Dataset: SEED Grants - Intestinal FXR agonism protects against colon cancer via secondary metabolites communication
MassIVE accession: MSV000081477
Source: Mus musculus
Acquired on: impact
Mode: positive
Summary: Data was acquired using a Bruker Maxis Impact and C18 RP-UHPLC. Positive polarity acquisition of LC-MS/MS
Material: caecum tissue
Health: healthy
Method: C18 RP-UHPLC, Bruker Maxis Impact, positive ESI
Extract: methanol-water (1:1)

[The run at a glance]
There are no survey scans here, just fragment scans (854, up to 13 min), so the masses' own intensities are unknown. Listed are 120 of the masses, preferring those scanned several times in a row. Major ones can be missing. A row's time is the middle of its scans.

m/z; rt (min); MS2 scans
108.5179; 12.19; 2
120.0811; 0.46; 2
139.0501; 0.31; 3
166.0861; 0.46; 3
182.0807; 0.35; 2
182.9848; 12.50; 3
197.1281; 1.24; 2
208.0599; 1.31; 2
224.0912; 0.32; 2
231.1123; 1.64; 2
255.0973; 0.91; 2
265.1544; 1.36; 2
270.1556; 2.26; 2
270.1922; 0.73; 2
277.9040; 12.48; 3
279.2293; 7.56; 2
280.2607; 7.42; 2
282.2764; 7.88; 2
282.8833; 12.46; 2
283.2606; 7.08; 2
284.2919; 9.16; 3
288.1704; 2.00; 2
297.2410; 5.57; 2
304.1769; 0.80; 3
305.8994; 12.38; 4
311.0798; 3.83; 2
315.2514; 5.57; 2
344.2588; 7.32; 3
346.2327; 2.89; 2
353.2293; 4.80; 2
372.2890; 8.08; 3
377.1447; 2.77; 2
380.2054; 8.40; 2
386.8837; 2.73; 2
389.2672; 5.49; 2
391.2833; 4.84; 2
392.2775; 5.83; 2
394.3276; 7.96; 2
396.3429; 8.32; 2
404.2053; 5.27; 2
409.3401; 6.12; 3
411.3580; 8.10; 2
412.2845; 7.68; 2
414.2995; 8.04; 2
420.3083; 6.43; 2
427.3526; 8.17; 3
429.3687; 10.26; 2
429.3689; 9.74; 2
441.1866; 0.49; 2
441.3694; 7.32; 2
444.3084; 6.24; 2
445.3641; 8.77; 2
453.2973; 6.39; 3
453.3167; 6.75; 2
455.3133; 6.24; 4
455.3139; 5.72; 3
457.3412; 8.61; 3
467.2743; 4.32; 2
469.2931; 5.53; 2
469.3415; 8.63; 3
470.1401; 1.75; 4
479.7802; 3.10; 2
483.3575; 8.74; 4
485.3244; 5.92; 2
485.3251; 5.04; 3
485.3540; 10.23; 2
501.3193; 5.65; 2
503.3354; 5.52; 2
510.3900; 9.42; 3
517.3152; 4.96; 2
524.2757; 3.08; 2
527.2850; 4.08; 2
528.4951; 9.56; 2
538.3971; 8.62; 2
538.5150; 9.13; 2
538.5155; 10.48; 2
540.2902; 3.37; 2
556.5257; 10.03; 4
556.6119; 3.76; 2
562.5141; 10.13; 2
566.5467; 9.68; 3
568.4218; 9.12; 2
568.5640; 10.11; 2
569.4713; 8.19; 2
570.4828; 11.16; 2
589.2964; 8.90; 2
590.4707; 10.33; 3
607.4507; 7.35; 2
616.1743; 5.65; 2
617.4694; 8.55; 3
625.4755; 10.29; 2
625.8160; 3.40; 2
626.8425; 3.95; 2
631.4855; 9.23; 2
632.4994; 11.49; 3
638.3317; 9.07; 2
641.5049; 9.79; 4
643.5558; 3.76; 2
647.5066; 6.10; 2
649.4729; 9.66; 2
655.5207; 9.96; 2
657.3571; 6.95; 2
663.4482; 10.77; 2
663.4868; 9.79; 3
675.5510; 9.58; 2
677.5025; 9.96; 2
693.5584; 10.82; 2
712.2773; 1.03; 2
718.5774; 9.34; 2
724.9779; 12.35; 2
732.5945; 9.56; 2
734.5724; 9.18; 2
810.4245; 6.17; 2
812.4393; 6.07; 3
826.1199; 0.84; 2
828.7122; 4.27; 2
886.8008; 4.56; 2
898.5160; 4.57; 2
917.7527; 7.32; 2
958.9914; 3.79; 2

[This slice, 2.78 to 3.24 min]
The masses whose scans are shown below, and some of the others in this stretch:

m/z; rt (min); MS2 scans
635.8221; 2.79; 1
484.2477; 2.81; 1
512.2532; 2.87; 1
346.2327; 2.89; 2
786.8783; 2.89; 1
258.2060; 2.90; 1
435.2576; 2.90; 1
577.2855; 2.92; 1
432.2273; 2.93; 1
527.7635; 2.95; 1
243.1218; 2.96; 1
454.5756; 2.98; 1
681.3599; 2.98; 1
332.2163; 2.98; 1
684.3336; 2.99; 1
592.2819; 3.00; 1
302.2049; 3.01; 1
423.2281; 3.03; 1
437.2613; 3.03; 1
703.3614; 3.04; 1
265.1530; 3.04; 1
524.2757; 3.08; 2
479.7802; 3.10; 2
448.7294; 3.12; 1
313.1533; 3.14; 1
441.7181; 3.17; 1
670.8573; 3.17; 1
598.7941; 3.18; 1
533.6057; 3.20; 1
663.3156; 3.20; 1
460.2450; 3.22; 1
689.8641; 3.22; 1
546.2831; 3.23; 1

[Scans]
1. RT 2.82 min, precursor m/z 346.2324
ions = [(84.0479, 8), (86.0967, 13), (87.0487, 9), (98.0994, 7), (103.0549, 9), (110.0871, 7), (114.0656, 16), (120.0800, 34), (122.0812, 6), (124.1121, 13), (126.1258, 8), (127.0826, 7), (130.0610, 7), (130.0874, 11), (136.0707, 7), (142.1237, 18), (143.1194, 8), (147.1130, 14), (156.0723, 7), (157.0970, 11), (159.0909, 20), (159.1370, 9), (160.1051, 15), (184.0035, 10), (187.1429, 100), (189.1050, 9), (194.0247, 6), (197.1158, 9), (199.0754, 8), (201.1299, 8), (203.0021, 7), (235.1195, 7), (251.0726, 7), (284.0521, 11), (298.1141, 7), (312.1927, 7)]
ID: C16H32N3O5+; most likely C16H31N3O5 as [M+H]+. No structure assigned. This scan alone may not settle the call.
Assigned peaks:
m/z 312.1927 C15H26N3O4+
m/z 197.1158 C11H17O3+ (loss of C5H15N3O2)
m/z 187.1429 C9H19N2O2+ (loss of C7H13NO3)
m/z 159.1370 C9H19O2+ (loss of C7H13N3O3)
m/z 159.0909 C10H11N2+
m/z 157.0970 C7H13N2O2+ (loss of C9H19NO3)
m/z 147.1130 C6H15N2O2+ (loss of C10H17NO3)
m/z 142.1237 C8H16NO+
m/z 136.0707 C3H10N3O3+
m/z 130.0874 C6H12NO2+
m/z 130.0610 C4H8N3O2+
m/z 126.1258 C8H16N+
m/z 124.1121 C8H14N+
m/z 122.0812 C4H12NO3+
m/z 120.0800 C8H10N+
m/z 114.0656 C4H8N3O+
m/z 103.0549 C8H7+
m/z 86.0967 C5H12N+
Possible structures for C16H31N3O5 [M+H]+ (probability):
Thr-Ile-Leu, CCC(C)C(NC(=O)C(N)C(C)O)C(=O)NC(CC(C)C)C(=O)O: 0.09
Thr-Ile-Ile, CCC(C)C(NC(=O)C(NC(=O)C(N)C(C)O)C(C)CC)C(=O)O: 0.07
Thr-Leu-Ile, CCC(C)C(NC(=O)C(CC(C)C)NC(=O)C(N)C(C)O)C(=O)O: 0.05
Thr-Leu-Leu, CC(C)CC(NC(=O)C(CC(C)C)NC(=O)C(N)C(C)O)C(=O)O: 0.04
not listed: 0.75

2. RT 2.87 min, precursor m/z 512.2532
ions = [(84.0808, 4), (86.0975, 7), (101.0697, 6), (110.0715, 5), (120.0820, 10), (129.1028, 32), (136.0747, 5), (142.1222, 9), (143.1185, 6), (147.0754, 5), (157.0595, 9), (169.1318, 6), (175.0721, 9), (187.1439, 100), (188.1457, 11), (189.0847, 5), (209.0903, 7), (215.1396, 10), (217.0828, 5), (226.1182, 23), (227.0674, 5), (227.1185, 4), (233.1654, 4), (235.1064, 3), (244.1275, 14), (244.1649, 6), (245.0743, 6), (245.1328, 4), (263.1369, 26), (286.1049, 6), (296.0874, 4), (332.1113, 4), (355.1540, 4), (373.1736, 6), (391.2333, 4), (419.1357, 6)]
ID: Fragments with one fitting formula: 101.0697 C4H9N2O+, 86.0975 C5H12N+.

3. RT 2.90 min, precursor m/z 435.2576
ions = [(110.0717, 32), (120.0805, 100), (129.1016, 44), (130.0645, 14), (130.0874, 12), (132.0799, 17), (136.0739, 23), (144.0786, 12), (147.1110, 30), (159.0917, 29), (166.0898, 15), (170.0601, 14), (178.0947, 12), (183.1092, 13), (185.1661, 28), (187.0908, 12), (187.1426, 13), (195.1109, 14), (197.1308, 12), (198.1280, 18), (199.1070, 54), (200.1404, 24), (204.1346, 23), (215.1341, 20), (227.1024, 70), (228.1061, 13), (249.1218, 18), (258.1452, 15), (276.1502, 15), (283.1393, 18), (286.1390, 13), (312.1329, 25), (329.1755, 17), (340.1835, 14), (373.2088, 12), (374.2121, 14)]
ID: Fragments with one fitting formula: 147.1110 C6H15N2O2+, 130.0874 C6H12NO2+.

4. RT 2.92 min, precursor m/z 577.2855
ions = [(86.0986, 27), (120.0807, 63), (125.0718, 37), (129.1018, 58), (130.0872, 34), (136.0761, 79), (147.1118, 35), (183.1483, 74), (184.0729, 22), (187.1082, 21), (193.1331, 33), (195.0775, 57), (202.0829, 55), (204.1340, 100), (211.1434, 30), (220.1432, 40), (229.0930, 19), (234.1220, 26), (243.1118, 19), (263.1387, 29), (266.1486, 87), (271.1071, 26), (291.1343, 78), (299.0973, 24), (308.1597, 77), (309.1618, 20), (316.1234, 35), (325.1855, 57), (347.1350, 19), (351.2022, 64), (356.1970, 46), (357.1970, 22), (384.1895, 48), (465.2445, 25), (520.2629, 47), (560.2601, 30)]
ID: Neutral losses: NH3 to 560.2601. Ranked ion formulas (unconfirmed): C28H41N4O9+, score 0.16.

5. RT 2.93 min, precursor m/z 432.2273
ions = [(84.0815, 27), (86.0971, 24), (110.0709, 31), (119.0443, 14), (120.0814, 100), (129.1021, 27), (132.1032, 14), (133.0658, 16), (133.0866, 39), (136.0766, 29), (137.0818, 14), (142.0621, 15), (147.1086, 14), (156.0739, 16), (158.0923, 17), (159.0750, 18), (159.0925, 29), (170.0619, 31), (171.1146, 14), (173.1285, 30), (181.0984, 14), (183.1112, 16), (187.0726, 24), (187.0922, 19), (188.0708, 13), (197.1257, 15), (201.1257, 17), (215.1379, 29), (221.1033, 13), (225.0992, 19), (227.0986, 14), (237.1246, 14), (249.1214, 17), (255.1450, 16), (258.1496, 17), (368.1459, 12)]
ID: Fragments with one fitting formula: 132.1032 C6H14NO2+, 86.0971 C5H12N+, 84.0815 C5H10N+. Commonly read as 86.0971 (leucine or isoleucine immonium), 84.0815 (lysine or pipecolate immonium), though other structures fit.

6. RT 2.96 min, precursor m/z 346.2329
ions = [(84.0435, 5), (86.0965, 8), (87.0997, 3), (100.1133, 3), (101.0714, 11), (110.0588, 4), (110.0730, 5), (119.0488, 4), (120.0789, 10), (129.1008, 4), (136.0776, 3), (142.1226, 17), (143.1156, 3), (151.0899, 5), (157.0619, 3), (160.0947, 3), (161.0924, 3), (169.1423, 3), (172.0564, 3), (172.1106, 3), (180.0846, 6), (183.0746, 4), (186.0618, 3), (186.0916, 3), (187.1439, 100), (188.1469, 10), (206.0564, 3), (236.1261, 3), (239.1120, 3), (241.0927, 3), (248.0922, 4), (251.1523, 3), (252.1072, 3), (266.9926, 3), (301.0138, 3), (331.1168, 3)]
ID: C16H32N3O5+; most likely C16H31N3O5 as [M+H]+. No structure assigned.
Assigned peaks:
m/z 187.1439 C9H19N2O2+ (loss of C7H13NO3)
m/z 183.0746 C8H11N2O3+
m/z 180.0846 C6H14NO5+ (loss of C10H18N2)
m/z 142.1226 C8H16NO+
m/z 129.1008 C6H13N2O+
m/z 120.0789 C8H10N+
m/z 119.0488 C8H7O+
m/z 110.0588 C6H8NO+
m/z 101.0714 C4H9N2O+
m/z 86.0965 C5H12N+
m/z 84.0435 C4H6NO+
Possible structures for C16H31N3O5 [M+H]+ (probability):
Thr-Ile-Leu, CCC(C)C(NC(=O)C(N)C(C)O)C(=O)NC(CC(C)C)C(=O)O: 0.10
Thr-Ile-Ile, CCC(C)C(NC(=O)C(NC(=O)C(N)C(C)O)C(C)CC)C(=O)O: 0.08
Thr-Leu-Ile, CCC(C)C(NC(=O)C(CC(C)C)NC(=O)C(N)C(C)O)C(=O)O: 0.05
Thr-Leu-Leu, CC(C)CC(NC(=O)C(CC(C)C)NC(=O)C(N)C(C)O)C(=O)O: 0.04
not listed: 0.73

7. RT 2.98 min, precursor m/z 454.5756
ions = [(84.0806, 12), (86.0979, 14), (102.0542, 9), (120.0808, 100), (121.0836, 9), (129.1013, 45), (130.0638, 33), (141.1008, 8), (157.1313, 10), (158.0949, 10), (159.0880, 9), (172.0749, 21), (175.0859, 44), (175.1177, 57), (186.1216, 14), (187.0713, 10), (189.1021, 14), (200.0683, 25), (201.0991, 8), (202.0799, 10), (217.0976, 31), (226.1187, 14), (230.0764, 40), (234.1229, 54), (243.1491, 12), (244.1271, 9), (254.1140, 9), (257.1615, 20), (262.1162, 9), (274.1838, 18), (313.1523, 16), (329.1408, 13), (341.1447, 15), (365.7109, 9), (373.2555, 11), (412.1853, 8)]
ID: Fragments with one fitting formula: 102.0542 C4H8NO2+, 86.0979 C5H12N+, 84.0806 C5H10N+.

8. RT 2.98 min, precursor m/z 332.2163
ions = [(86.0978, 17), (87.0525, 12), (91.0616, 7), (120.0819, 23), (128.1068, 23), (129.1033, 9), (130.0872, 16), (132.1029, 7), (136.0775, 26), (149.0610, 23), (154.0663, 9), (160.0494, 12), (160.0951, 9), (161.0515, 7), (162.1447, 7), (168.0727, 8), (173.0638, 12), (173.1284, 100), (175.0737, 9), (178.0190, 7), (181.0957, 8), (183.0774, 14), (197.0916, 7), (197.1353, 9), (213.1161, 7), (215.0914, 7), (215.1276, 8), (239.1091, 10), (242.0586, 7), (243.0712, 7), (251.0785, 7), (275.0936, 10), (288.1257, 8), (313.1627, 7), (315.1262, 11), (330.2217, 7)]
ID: Ion formula probably C15H30N3O5+. This scan alone may not settle the call.
Assigned peaks:
m/z 215.1276 C11H19O4+ (loss of C4H11N3O)
m/z 215.0914 C10H15O5+ (loss of C5H15N3)
m/z 181.0957 C9H13N2O2+
m/z 175.0737 C11H11O2+
m/z 173.1284 C8H17N2O2+ (loss of C7H13NO3)
m/z 160.0951 C7H14NO3+ (loss of C8H16N2O2)
m/z 160.0494 C8H6N3O+
m/z 154.0663 C11H8N+
m/z 149.0610 C9H9O2+
m/z 132.1029 C6H14NO2+
m/z 130.0872 C6H12NO2+
m/z 129.1033 C6H13N2O+
m/z 128.1068 C7H14NO+
m/z 120.0819 C8H10N+
m/z 86.0978 C5H12N+
Possible structures for C15H29N3O5 [M+H]+ (probability):
Ser-Ile-Ile, CCC(C)C(NC(=O)C(NC(=O)C(N)CO)C(C)CC)C(=O)O: 0.12
Ser-Leu-Leu, CC(C)CC(NC(=O)C(CC(C)C)NC(=O)C(N)CO)C(=O)O: 0.12
Ser-Ile-Leu, CCC(C)C(NC(=O)C(N)CO)C(=O)NC(CC(C)C)C(=O)O: 0.08
Thr-Val-Ile, CCC(C)C(NC(=O)C(NC(=O)C(N)C(C)O)C(C)C)C(=O)O: 0.05
Thr-Val-Leu, CC(C)CC(NC(=O)C(NC(=O)C(N)C(C)O)C(C)C)C(=O)O: 0.04
not listed: 0.59

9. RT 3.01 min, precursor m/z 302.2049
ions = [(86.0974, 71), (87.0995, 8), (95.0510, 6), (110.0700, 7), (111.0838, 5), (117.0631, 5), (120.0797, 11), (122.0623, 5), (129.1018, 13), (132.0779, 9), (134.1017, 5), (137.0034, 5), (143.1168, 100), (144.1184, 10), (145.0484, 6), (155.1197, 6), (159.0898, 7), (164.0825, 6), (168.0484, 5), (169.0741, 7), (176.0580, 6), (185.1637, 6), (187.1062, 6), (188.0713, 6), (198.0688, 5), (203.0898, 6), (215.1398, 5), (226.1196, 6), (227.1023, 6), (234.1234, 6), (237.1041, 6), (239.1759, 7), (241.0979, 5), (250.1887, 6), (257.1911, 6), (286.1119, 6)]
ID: C14H28N3O4+; most likely C14H27N3O4 as [M+H]+. No structure assigned. This scan alone may not settle the call.
Assigned peaks:
m/z 239.1759 C13H23N2O2+ (loss of CH5NO2)
m/z 215.1398 C10H19N2O3+ (loss of C4H9NO)
m/z 187.1062 C8H15N2O3+ (loss of C6H13NO)
m/z 185.1637 C10H21N2O+ (loss of C4H7NO3)
m/z 159.0898 C10H11N2+
m/z 145.0484 C6H9O4+ (loss of C8H19N3)
m/z 143.1168 C7H15N2O+ (loss of C7H13NO3)
m/z 129.1018 C6H13N2O+ (loss of C8H15NO3)
m/z 120.0797 C8H10N+
m/z 110.0700 C5H8N3+ (loss of C9H20O4)
m/z 86.0974 C5H12N+
Possible structures for C14H27N3O4 [M+H]+ (probability):
Gly-Ile-Ile, CCC(C)C(NC(=O)C(NC(=O)CN)C(C)CC)C(=O)O: 0.15
Val-Ala-Ile, CCC(C)C(NC(=O)C(C)NC(=O)C(N)C(C)C)C(=O)O: 0.09
Gly-Leu-Ile, CCC(C)C(NC(=O)C(CC(C)C)NC(=O)CN)C(=O)O: 0.08
Gly-Ile-Leu, CCC(C)C(NC(=O)CN)C(=O)NC(CC(C)C)C(=O)O: 0.05
Ala-Val-Ile, CCC(C)C(NC(=O)C(NC(=O)C(C)N)C(C)C)C(=O)O: 0.04
not listed: 0.59

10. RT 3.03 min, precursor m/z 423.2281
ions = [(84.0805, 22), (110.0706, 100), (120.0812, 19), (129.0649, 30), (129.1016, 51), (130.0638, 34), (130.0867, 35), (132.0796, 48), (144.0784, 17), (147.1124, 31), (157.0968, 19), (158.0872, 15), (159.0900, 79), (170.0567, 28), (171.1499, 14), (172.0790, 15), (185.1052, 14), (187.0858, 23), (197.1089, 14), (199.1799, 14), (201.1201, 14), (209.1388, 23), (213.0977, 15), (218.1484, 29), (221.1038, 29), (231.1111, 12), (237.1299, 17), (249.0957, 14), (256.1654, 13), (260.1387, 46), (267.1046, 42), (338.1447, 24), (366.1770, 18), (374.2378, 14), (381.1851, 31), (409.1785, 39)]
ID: Neutral losses: C3H6 to 381.1851. Fragments with one fitting formula: 84.0805 C5H10N+. Commonly read as 84.0805 (lysine or pipecolate immonium), though other structures fit. Ranked ion formulas (unconfirmed): C22H35N2O4S+, score 0.10.

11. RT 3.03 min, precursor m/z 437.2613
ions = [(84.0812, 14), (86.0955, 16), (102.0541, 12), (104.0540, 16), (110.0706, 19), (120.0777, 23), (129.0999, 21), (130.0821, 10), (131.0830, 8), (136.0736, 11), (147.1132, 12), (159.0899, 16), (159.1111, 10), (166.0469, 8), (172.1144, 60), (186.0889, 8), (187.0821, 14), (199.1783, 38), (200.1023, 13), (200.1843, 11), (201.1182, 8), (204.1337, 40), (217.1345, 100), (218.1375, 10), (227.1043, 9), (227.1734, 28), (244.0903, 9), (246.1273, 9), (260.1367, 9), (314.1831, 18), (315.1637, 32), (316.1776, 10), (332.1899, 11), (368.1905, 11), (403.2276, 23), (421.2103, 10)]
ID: Fragments with one fitting formula: 102.0541 C4H8NO2+, 86.0955 C5H12N+, 84.0812 C5H10N+. Commonly read as 86.0955 (leucine or isoleucine immonium), though other structures fit.

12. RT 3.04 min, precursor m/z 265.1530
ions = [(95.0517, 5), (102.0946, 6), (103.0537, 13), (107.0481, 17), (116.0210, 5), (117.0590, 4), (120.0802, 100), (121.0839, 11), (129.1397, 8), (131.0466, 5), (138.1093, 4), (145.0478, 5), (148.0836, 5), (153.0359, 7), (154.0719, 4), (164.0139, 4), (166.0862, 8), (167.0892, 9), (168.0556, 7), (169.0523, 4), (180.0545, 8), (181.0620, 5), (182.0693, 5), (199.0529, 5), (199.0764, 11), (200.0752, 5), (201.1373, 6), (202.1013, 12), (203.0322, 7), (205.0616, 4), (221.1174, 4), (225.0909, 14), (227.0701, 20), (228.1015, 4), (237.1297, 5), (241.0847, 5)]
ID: C14H21N2O3+; most likely C14H20N2O3 as [M+H]+. No structure assigned.
Assigned peaks:
m/z 221.1174 C13H17O3+ (loss of CH4N2)
m/z 201.1373 C13H17N2+ (loss of CH2O2 + H2O)
m/z 181.0620 C8H9N2O3+ (loss of C6H12)
m/z 166.0862 C9H12NO2+ (loss of C5H9NO)
m/z 131.0466 C4H7N2O3+ (loss of C10H14)
m/z 129.1397 C7H17N2+ (loss of C7H4O3)
m/z 120.0802 C8H10N+ (loss of C6H11NO3)
m/z 107.0481 C7H7O+ (loss of C7H14N2O2)
m/z 103.0537 C8H7+ (loss of C6H14N2O3)

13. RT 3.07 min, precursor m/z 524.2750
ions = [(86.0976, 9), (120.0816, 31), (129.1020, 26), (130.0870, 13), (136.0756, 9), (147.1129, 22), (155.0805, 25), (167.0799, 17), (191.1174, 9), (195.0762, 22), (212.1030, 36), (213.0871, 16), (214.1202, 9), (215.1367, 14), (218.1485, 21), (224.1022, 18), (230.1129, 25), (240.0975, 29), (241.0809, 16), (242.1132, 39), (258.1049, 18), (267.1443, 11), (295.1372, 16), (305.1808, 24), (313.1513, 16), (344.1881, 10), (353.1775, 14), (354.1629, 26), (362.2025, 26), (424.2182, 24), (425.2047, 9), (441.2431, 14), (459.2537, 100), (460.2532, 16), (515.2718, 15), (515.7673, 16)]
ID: Fragments with one fitting formula: 86.0976 C5H12N+.

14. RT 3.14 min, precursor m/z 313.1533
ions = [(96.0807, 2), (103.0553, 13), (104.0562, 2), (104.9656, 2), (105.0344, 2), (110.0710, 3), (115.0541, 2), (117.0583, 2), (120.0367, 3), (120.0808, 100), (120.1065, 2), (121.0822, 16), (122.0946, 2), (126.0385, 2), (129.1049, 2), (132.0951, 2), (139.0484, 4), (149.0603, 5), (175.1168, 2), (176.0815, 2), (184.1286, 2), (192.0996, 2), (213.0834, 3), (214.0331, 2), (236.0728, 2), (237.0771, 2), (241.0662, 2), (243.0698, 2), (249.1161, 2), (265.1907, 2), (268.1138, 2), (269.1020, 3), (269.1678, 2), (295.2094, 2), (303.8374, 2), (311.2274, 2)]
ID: [M+H]+ of C18H20N2O3; a weak lead is Phe-Phe, NC(Cc1ccccc1)C(=O)NC(Cc1ccccc1)C(=O)O or something close to it. Likely class: Carboxylic acids and derivatives.
Assigned peaks:
m/z 149.0603 C9H9O2+ (loss of C9H12N2O)
m/z 120.0808 C8H10N+ (loss of C10H11NO3)
m/z 103.0553 C8H7+

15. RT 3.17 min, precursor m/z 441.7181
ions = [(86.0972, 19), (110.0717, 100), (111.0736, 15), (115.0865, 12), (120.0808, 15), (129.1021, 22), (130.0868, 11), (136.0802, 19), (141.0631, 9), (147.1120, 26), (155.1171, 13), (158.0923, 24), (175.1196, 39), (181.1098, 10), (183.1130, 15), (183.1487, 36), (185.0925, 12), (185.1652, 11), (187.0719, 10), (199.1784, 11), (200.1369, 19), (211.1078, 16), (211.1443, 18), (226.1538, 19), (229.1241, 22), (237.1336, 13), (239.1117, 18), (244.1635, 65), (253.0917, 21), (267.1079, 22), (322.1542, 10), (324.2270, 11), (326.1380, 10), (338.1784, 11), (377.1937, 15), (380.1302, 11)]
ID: Fragments with one fitting formula: 115.0865 C5H11N2O+, 86.0972 C5H12N+. Commonly read as 86.0972 (leucine or isoleucine immonium), though other structures fit.

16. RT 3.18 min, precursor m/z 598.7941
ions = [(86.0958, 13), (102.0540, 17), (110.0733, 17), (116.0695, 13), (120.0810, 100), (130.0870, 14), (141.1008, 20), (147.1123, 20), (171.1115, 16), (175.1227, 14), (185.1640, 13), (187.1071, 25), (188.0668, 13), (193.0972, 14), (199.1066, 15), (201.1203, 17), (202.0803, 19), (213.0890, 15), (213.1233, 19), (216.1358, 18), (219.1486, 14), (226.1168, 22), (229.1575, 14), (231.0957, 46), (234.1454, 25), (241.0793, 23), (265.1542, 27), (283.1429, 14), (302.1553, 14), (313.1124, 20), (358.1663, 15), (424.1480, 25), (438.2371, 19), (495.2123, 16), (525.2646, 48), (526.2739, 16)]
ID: Fragments with one fitting formula: 116.0695 C5H10NO2+, 102.0540 C4H8NO2+, 86.0958 C5H12N+.

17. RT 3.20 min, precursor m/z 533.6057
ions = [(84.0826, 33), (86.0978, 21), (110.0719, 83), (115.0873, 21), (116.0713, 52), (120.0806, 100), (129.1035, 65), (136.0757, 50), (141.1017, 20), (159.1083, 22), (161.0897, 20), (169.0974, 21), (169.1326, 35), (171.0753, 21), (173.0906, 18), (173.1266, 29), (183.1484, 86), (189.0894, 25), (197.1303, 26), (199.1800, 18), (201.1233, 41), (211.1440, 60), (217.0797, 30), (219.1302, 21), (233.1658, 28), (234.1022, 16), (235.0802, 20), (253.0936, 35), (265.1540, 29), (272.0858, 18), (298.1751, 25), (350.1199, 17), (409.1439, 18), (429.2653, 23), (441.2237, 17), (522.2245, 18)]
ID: Fragments with one fitting formula: 161.0897 C6H13N2O3+, 129.1035 C6H13N2O+, 116.0713 C5H10NO2+, 115.0873 C5H11N2O+, 86.0978 C5H12N+. Commonly read as 86.0978 (leucine or isoleucine immonium), though other structures fit.

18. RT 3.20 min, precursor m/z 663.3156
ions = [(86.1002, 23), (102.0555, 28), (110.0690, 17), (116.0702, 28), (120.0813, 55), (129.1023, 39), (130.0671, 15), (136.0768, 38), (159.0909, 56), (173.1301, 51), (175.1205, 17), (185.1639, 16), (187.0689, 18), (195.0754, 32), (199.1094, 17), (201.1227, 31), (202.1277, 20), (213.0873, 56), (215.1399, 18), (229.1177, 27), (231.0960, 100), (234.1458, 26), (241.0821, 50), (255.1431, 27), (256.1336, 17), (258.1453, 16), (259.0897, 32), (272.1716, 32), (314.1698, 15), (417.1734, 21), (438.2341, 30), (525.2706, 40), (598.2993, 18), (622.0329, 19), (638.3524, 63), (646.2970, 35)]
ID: Fragments with one fitting formula: 116.0702 C5H10NO2+, 102.0555 C4H8NO2+.

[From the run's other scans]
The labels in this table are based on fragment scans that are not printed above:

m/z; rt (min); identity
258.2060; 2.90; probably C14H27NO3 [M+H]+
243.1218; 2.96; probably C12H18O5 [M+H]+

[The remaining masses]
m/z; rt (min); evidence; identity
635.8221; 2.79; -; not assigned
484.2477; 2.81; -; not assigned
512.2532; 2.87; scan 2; not assigned
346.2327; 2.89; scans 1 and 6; probably C16H31N3O5 [M+H]+
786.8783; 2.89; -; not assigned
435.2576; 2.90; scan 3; not assigned
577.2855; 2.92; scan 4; not assigned
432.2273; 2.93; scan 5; not assigned
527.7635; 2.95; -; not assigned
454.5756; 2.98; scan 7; not assigned
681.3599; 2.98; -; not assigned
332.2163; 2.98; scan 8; tentatively C15H30N3O5+
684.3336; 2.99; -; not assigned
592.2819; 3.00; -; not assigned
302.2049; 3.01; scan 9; probably C14H27N3O4 [M+H]+
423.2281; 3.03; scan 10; not assigned
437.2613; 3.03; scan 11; not assigned
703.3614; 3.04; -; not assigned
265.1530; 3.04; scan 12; probably C14H20N2O3 [M+H]+
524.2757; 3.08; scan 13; not assigned
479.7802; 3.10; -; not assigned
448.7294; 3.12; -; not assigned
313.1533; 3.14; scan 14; tentatively Phe-Phe or an isomer, C18H20N2O3 [M+H]+
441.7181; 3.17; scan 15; not assigned
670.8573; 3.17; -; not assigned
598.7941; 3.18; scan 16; not assigned
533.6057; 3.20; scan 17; not assigned
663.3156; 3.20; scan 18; not assigned
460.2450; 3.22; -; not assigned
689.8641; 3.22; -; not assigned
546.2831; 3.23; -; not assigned